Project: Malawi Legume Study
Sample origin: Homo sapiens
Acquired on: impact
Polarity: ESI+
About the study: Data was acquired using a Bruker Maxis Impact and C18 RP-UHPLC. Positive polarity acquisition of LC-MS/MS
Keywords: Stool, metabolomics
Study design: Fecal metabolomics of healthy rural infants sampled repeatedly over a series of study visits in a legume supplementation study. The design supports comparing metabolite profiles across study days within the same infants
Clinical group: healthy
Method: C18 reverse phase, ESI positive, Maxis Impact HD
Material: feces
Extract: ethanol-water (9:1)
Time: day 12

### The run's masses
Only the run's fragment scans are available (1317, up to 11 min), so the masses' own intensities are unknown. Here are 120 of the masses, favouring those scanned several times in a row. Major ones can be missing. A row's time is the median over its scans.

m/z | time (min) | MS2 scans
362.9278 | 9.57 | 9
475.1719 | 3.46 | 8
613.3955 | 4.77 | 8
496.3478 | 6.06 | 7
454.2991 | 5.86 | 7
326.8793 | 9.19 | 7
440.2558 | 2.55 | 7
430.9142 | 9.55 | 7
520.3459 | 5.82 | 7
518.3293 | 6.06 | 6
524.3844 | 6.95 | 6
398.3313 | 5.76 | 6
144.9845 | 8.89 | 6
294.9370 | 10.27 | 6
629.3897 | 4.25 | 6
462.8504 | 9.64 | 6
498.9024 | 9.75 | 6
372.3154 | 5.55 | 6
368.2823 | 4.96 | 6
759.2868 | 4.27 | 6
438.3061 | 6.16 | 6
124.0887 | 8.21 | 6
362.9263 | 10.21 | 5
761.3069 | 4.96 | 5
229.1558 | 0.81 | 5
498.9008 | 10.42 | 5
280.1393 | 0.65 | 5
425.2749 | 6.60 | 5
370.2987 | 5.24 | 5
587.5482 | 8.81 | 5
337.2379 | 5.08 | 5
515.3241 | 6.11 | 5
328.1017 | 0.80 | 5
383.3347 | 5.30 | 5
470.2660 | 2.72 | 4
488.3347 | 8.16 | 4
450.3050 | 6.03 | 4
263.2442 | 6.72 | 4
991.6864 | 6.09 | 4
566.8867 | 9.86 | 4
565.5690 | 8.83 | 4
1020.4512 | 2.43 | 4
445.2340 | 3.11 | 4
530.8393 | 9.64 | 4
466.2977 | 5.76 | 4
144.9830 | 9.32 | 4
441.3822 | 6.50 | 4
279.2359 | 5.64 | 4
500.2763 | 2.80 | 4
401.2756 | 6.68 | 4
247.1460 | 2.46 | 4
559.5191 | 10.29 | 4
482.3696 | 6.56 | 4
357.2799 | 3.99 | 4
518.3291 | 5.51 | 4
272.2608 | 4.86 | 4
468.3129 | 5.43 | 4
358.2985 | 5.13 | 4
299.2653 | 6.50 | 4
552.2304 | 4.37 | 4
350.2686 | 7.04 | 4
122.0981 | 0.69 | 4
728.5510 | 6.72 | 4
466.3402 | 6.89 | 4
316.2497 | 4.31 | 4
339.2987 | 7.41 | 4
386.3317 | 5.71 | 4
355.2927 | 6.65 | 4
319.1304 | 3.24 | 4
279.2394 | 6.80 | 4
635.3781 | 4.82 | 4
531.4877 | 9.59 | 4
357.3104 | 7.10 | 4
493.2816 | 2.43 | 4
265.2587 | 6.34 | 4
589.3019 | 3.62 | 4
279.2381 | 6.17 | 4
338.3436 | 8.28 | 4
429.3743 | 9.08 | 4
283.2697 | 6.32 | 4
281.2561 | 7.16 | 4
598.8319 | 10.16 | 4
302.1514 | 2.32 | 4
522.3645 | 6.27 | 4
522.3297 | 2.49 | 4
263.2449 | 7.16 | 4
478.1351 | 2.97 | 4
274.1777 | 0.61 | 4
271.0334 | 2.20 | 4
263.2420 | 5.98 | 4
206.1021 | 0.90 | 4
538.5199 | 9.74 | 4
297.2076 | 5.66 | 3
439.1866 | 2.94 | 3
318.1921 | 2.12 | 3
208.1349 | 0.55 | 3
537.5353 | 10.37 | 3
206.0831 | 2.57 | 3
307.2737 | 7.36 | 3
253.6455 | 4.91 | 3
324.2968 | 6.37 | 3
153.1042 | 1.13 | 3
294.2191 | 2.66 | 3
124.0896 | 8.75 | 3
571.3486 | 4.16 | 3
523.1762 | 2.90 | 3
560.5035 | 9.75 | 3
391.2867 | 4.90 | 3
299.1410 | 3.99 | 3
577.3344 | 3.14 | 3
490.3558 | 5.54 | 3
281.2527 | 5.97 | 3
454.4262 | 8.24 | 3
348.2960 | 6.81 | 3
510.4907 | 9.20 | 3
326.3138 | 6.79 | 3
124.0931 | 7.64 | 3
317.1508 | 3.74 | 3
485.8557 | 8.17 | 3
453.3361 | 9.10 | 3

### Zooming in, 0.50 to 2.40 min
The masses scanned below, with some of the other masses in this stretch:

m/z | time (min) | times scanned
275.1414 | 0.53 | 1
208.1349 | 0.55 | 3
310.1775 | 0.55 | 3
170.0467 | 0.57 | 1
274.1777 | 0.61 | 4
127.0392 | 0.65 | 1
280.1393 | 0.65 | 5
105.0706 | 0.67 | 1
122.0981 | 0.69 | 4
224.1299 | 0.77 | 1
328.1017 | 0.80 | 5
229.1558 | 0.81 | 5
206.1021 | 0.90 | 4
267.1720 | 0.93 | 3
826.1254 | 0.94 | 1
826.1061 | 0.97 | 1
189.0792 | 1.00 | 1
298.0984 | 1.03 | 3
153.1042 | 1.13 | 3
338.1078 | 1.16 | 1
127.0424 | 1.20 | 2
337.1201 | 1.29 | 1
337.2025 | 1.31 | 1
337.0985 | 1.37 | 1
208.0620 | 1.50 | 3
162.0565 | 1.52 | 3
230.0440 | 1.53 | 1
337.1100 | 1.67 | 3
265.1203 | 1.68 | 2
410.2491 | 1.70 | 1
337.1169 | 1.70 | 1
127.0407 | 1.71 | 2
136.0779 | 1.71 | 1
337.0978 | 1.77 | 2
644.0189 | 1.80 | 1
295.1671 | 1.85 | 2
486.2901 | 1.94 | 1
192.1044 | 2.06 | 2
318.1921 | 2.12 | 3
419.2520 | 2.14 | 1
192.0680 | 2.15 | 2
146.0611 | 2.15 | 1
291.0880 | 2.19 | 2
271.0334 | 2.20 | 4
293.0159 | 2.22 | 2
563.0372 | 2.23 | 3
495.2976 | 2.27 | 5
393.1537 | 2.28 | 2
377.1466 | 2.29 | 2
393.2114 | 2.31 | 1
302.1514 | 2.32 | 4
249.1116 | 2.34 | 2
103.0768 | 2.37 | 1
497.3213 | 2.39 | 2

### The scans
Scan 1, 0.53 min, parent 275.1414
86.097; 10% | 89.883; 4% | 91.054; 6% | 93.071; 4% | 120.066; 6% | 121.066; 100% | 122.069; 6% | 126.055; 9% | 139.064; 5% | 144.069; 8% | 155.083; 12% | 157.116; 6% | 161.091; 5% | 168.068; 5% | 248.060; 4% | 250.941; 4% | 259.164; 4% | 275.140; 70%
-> Tentative formulas, best first: C15H19N2O3+, score 0.16; C12H23N2O3S+, score 0.16. Small ions: 121.066 C8H9O+, 91.054 C7H7+, 86.097 C5H12N+.

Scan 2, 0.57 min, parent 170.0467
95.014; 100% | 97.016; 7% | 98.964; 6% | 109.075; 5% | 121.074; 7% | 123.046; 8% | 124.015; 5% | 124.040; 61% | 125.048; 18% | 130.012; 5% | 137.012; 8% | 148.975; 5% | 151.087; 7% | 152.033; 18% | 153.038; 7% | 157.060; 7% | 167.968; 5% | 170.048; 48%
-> Precursor loses CH2O2 to 124.040, C2H5NO2 to 95.014. Small ions: 124.040 C6H6NO2+.

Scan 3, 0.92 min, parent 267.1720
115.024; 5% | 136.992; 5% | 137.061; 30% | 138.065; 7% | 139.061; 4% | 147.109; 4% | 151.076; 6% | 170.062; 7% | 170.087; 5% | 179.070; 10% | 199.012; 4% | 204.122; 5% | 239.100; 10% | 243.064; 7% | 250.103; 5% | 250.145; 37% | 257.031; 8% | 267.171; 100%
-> Ion formula probably C14H23N2O3+.

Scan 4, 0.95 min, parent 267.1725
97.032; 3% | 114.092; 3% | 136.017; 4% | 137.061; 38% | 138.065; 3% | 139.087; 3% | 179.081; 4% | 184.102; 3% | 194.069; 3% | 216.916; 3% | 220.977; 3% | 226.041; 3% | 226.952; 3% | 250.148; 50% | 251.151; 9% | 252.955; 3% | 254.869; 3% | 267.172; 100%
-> Ion formula probably C14H23N2O3+. This scan alone may not settle the call.

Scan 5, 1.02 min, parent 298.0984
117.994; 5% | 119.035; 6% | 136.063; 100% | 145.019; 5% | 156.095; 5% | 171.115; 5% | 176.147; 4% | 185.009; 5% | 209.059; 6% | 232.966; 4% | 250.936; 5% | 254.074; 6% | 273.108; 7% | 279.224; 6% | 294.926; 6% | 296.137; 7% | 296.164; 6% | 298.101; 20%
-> [M+H]+ of C11H15N5O3S; best candidate, uncertain: 5'-methylthioadenosine, CSCC1OC(n2cnc3c(N)ncnc32)C(O)C1O. Likely class: 5'-deoxyribonucleosides.
Peaks:
  136.063 = C5H6N5+
  119.035 = C5H3N4+
Ranked candidates for C11H15N5O3S [M+H]+:
  5'-methylthioadenosine, CSCC1OC(n2cnc3c(N)ncnc32)C(O)C1O: 0.58
  none of these: 0.42

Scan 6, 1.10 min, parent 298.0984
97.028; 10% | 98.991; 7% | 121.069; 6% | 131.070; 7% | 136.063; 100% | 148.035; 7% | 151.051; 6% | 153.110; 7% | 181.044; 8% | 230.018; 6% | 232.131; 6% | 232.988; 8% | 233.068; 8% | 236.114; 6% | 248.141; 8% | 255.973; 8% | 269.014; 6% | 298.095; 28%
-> Tentatively 5'-methylthioadenosine, CSCC1OC(n2cnc3c(N)ncnc32)C(O)C1O or a related isomer (C11H15N5O3S, [M+H]+). Likely class: 5'-deoxyribonucleosides.
Peaks:
  298.095 = C11H16N5O3S+ (precursor)
  236.114 = C10H14N5O2+
  233.068 = C10H9N4O3+
  181.044 = C8H9N2OS+
  151.051 = C7H7N2O2+
  131.070 = C6H11O3+
  121.069 = C5H13OS+
  97.028 = C5H5O2+
Ranked candidates for C11H15N5O3S [M+H]+:
  5'-methylthioadenosine, CSCC1OC(n2cnc3c(N)ncnc32)C(O)C1O: 0.38
  none of these: 0.62

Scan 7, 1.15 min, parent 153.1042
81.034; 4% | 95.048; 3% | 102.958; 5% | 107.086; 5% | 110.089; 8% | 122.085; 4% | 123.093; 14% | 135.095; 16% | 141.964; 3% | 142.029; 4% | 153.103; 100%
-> Precursor loses H2O to 135.095, CH2O to 123.093. Small ions: 107.086 C8H11+, 81.034 C5H5O+.

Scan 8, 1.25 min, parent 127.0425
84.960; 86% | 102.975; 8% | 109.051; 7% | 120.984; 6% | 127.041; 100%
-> Reads as inorganic or metal-containing ion.

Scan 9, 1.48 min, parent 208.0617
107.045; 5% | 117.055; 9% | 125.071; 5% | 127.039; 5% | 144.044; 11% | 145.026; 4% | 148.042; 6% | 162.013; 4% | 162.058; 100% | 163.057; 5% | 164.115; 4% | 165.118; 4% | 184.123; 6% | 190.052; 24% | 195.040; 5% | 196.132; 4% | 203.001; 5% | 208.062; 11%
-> The ion is C10H10NO4+. This scan alone may not settle the call.

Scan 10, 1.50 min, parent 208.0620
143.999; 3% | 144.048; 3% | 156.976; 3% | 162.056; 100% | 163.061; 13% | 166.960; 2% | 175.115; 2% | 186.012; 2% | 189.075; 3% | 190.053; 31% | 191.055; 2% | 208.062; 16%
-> Likely formula C10H9NO4 ([M+H]+, ion C10H10NO4+). This scan alone may not settle the call.
Peaks:
  208.062 = C10H10NO4+ (precursor)
  162.056 = C9H8NO2+

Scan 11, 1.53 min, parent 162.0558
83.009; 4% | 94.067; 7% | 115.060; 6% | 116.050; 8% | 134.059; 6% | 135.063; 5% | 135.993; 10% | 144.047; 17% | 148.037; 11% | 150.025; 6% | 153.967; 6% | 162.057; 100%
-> Likely formula C9H7NO2 ([M+H]+, ion C9H8NO2+).

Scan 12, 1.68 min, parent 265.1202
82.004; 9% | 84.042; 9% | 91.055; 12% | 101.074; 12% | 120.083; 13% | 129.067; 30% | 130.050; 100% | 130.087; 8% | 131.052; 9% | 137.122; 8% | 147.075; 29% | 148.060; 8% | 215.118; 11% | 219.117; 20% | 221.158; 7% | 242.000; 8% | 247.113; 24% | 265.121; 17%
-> [M+H]+ of C13H16N2O4; best candidate, uncertain: Phenylacetylglutamine, NC(=O)CCC(NC(=O)Cc1ccccc1)C(=O)O. Likely class: Carboxylic acids and derivatives.
Peaks:
  265.121 = C13H17N2O4+ (precursor)
  148.060 = C5H10NO4+
  147.075 = C5H11N2O3+
  130.087 = C6H12NO2+
  130.050 = C5H8NO3+
  129.067 = C5H9N2O2+
  91.055 = C7H7+
Ranked candidates for C13H16N2O4 [M+H]+:
  Phenylacetylglutamine, NC(=O)CCC(NC(=O)Cc1ccccc1)C(=O)O: 0.58
  none of these: 0.42

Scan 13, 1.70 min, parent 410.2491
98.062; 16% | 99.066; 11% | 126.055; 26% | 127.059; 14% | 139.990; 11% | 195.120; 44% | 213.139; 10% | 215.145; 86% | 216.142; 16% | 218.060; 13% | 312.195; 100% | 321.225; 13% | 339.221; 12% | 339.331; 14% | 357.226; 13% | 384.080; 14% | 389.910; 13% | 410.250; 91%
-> Small ions: 99.066 C3H7N4+.

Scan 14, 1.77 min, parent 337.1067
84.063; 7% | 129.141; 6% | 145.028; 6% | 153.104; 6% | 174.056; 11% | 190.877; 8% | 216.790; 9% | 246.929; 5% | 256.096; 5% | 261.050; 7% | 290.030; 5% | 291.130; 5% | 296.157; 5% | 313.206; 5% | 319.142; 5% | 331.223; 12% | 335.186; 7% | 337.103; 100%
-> Ion formula probably C18H18NaO5+. This ion alone may not settle the call.

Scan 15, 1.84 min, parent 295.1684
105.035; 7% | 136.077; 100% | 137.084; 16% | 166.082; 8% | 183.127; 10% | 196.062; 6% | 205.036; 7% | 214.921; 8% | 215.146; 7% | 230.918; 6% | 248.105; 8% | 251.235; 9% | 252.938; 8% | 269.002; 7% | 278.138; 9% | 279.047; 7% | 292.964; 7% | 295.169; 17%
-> Tentative formulas, best first: C12H27N2O4S+, score 0.09. Small ions: 136.077 C8H10NO+. Often a marker: 136.077 (tyrosine immonium); isomers are possible.

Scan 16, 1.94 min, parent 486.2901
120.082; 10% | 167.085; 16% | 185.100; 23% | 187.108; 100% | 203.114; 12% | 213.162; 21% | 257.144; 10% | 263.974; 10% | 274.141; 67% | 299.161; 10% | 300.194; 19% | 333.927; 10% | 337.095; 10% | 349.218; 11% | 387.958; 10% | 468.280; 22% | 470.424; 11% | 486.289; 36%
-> Precursor loses H2O to 468.280. Small ions: 120.082 C8H10N+.

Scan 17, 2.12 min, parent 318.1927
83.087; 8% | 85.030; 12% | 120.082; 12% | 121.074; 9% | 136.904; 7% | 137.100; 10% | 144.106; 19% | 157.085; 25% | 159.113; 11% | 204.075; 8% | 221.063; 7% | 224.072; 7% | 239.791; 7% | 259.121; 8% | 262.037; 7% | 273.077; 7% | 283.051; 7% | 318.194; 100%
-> The ion is C15H28NO6+. This scan alone may not settle the call.

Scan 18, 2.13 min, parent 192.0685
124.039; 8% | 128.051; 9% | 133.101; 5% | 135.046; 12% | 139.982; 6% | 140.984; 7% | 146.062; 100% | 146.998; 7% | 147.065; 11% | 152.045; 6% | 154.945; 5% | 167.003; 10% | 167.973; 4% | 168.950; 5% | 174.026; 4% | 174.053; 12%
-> Ion formula probably C7H14NO3S+. This scan alone may not settle the call.

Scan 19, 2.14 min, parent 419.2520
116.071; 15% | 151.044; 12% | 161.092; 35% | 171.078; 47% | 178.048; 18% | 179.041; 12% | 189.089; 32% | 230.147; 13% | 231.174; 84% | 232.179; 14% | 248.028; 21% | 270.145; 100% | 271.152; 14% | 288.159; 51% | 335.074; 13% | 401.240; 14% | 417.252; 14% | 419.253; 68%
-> Precursor loses H2O to 401.240. Small ions: 116.071 C5H10NO2+.

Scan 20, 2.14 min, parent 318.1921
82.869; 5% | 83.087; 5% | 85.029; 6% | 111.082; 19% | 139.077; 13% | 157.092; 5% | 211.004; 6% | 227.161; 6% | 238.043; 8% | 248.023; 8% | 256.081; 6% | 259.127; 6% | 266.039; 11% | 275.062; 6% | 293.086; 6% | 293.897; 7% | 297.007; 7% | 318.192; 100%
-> The ion is C15H28NO6+. This scan alone may not settle the call.

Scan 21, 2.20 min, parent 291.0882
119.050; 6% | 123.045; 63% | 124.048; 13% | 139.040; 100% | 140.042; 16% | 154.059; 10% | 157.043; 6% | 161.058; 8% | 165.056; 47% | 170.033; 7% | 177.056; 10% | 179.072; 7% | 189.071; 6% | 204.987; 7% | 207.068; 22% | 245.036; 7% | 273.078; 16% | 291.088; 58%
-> Tentatively epicatechin, Oc1cc(O)c2c(c1)OC(c1ccc(O)c(O)c1)C(O)C2 or a related isomer (C15H14O6, [M+H]+). Likely class: Flavonoids.
Peaks:
  291.088 = C15H15O6+ (precursor)
  165.056 = C9H9O3+
  139.040 = C7H7O3+
  123.045 = C7H7O2+
  119.050 = C8H7O+
Ranked candidates for C15H14O6 [M+H]+:
  epicatechin, Oc1cc(O)c2c(c1)OC(c1ccc(O)c(O)c1)C(O)C2: 0.11
  2-(2,3-dihydroxyphenyl)-3,4-dihydro-2H-chromene-3,5,7-triol, Oc1cc(O)c2c(c1)OC(c1cccc(O)c1O)C(O)C2: 0.08
  none of these: 0.81

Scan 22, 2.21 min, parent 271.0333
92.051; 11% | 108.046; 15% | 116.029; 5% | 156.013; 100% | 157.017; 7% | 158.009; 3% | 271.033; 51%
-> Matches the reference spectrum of sulfamethizole. Formula C9H10N4O2S2, ion [M+H]+, structure Cc1nnc(NS(=O)(=O)c2ccc(N)cc2)s1. Class: Benzene and substituted derivatives.
Peaks:
  271.033 = C9H11N4O2S2+ (precursor)
  158.009 = C6H8NS2+
  156.013 = C6H6NO2S+
  108.046 = C6H6NO+

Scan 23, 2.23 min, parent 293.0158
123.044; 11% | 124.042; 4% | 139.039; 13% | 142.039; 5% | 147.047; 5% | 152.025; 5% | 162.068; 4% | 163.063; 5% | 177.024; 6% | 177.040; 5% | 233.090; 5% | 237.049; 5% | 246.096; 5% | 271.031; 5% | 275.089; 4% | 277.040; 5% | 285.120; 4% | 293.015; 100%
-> Appears at about the same time as scan 22, and together they fit one molecule, C9H10N4O2S2, as [M+H]+ there and [M+Na]+ here. So this ion is probably C9H10N4NaO2S2+.

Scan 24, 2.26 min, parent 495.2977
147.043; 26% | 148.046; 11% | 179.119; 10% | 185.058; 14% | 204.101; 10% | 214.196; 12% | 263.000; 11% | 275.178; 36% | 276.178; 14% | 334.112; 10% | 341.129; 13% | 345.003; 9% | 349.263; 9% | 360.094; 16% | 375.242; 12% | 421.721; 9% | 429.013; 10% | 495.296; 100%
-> The ion is C28H39N4O4+. This scan alone may not settle the call.

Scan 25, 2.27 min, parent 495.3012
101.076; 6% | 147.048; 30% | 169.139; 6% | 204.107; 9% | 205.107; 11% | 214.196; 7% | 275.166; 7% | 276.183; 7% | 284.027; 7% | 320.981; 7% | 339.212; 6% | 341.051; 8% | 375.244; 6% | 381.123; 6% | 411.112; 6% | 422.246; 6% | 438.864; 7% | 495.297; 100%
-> Ion formula probably C28H39N4O4+. This scan alone may not settle the call.

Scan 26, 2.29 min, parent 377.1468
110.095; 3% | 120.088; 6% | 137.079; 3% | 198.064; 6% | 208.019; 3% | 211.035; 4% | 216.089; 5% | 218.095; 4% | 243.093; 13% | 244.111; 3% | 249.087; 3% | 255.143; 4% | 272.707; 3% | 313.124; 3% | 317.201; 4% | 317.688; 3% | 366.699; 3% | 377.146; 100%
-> Ion formula probably C17H21N4O6+. This scan alone may not settle the call.

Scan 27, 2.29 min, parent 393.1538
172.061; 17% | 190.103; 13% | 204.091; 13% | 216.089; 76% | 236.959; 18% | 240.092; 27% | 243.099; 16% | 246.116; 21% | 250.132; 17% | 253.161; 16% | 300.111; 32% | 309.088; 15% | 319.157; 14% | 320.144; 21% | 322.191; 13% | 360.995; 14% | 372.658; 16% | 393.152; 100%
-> Ion formula probably C16H21N6O6+. This scan alone may not settle the call.
Peaks:
  393.152 = C16H21N6O6+ (precursor)
  300.111 = C14H14N5O3+
  240.092 = C5H14N5O6+
Ranked candidates for C16H20N6O6 [M+H]+:
  COC(=O)NC(C(=O)OC)C(O)Cc1c(C)nc2n(C)c3nc[nH]c3c(=O)n12: 0.25
  none of these: 0.75

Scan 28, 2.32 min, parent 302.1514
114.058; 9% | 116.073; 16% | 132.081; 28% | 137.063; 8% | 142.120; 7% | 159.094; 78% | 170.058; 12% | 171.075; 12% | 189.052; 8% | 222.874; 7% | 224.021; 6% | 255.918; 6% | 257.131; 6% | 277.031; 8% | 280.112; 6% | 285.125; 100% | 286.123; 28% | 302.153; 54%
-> Tentative formulas, best first: C14H25NO4P+, score 0.70. If C14H25NO4P+: fragment formulas: 286.123 C13H21NO4P+, 285.125 C14H22O4P+, 257.131 C13H22O3P+, 170.058 C4H13NO4P+. Precursor loses NH3 to 285.125.

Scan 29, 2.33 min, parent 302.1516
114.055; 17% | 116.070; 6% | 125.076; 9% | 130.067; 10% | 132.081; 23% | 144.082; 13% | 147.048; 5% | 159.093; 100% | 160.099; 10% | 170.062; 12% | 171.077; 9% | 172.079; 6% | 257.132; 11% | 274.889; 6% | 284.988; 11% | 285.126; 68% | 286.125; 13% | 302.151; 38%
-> [M+H]+ of C16H19N3O3; probably trp-pro, NC(Cc1c[nH]c2ccccc12)C(=O)N1CCCC1C(=O)O or a near isomer. Likely class: Carboxylic acids and derivatives. This scan alone may not settle the call.
Peaks:
  302.151 = C16H20N3O3+ (precursor)
  171.077 = C7H11N2O3+
  159.093 = C10H11N2+
  144.082 = C10H10N+
  132.081 = C9H10N+
  116.070 = C5H10NO2+
  114.055 = C5H8NO2+

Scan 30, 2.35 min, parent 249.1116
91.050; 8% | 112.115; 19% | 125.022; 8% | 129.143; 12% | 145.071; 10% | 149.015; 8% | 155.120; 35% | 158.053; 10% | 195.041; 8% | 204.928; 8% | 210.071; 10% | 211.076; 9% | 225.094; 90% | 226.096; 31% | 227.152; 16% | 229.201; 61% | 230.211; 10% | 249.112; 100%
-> Ion formula probably C12H18NaO4+. This scan alone may not settle the call. Much of the strong signal is not assigned to this ion.

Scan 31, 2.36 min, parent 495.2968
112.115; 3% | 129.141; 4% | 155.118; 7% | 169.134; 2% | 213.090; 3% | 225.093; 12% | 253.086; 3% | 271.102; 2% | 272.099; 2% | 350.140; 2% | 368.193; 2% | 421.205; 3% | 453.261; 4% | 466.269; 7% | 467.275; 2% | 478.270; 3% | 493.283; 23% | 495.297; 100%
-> Likely formula C28H38N4O4 ([M+H]+, ion C28H39N4O4+). Likely class: Macrolactams.
Peaks:
  495.297 = C28H39N4O4+ (precursor)
  478.270 = C28H36N3O4+
  466.269 = C27H36N3O4+
  350.140 = C21H20NO4+
  253.086 = C16H13O3+
  225.093 = C15H13O2+
  169.134 = C9H17N2O+
  155.118 = C8H15N2O+
Ranked candidates for C28H38N4O4 [M+H]+:
  O=C1CC(c2ccc(O)cc2)NCCCNCCCCN(C(=O)C=Cc2ccc(O)cc2)CCCN1: 0.09
  O=C1CC2NCCCNCCCCN(CCCN1)C(=O)CCc1ccc(O)c(c1)Oc1ccc2cc1 (in silico): 0.09
  none of these: 0.82

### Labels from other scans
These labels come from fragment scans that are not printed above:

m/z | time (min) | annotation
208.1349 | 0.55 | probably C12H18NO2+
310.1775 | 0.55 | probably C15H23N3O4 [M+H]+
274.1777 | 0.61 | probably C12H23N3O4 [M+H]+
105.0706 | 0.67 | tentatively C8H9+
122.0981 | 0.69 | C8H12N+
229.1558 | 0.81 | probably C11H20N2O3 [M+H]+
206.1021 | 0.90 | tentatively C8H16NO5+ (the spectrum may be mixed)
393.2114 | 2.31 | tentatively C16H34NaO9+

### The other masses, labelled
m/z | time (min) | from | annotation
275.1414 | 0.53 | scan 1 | unknown
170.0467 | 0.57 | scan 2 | unknown
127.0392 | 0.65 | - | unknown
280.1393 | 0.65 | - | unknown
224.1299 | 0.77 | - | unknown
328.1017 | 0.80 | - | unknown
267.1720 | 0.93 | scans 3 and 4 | tentatively C14H23N2O3+
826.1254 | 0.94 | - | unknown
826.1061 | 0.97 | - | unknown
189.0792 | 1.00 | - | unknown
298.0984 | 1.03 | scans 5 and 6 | tentatively 5'-methylthioadenosine, C11H15N5O3S [M+H]+
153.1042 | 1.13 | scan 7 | unknown
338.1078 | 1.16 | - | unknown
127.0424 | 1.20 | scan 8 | probably an inorganic or metal-containing ion
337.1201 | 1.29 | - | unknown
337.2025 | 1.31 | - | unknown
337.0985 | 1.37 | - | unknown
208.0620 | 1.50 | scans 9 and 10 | probably C10H9NO4 [M+H]+
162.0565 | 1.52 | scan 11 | probably C9H7NO2 [M+H]+
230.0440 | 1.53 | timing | probably [M+Na]+ of the molecule that gives 208.0620 (C10H9NO4)
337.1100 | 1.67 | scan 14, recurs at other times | tentatively C18H18NaO5+ (perhaps background, or a peak's tail)
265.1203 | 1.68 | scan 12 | tentatively Phenylacetylglutamine, C13H16N2O4 [M+H]+
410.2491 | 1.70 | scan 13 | unknown
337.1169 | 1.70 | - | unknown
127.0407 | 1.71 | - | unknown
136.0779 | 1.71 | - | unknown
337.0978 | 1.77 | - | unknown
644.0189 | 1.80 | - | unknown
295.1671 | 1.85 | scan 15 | unknown
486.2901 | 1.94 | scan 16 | unknown
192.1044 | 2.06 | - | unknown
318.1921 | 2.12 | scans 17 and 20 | probably C15H28NO6+
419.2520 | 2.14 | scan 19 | unknown
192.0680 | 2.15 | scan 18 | tentatively C7H14NO3S+
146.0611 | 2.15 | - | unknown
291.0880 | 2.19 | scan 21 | tentatively epicatechin or an isomer, C15H14O6 [M+H]+
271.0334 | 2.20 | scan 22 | putatively sulfamethizole, C9H10N4O2S2 [M+H]+, often an added standard
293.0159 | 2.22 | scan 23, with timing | probably [M+Na]+ of the molecule that gives 271.0334 (putatively sulfamethizole), often an added standard
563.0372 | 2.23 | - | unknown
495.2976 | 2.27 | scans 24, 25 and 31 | probably C28H38N4O4 [M+H]+
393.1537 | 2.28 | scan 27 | tentatively C16H21N6O6+
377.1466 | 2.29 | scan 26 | tentatively C17H21N4O6+
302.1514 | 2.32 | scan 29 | likely trp-pro or an isomer, C16H19N3O3 [M+H]+
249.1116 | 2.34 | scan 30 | tentatively C12H18NaO4+ (the spectrum may be mixed)
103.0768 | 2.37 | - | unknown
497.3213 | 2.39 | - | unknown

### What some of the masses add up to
- At 1.50 min, 2 masses probably come from one molecule, C10H9NO4: 208.0620 [M+H]+ and 230.0440 [M+Na]+.
- At 2.20 min, 2 masses probably come from one molecule, putatively sulfamethizole (C9H10N4O2S2), often an added standard: 271.0334 [M+H]+ and 293.0159 [M+Na]+.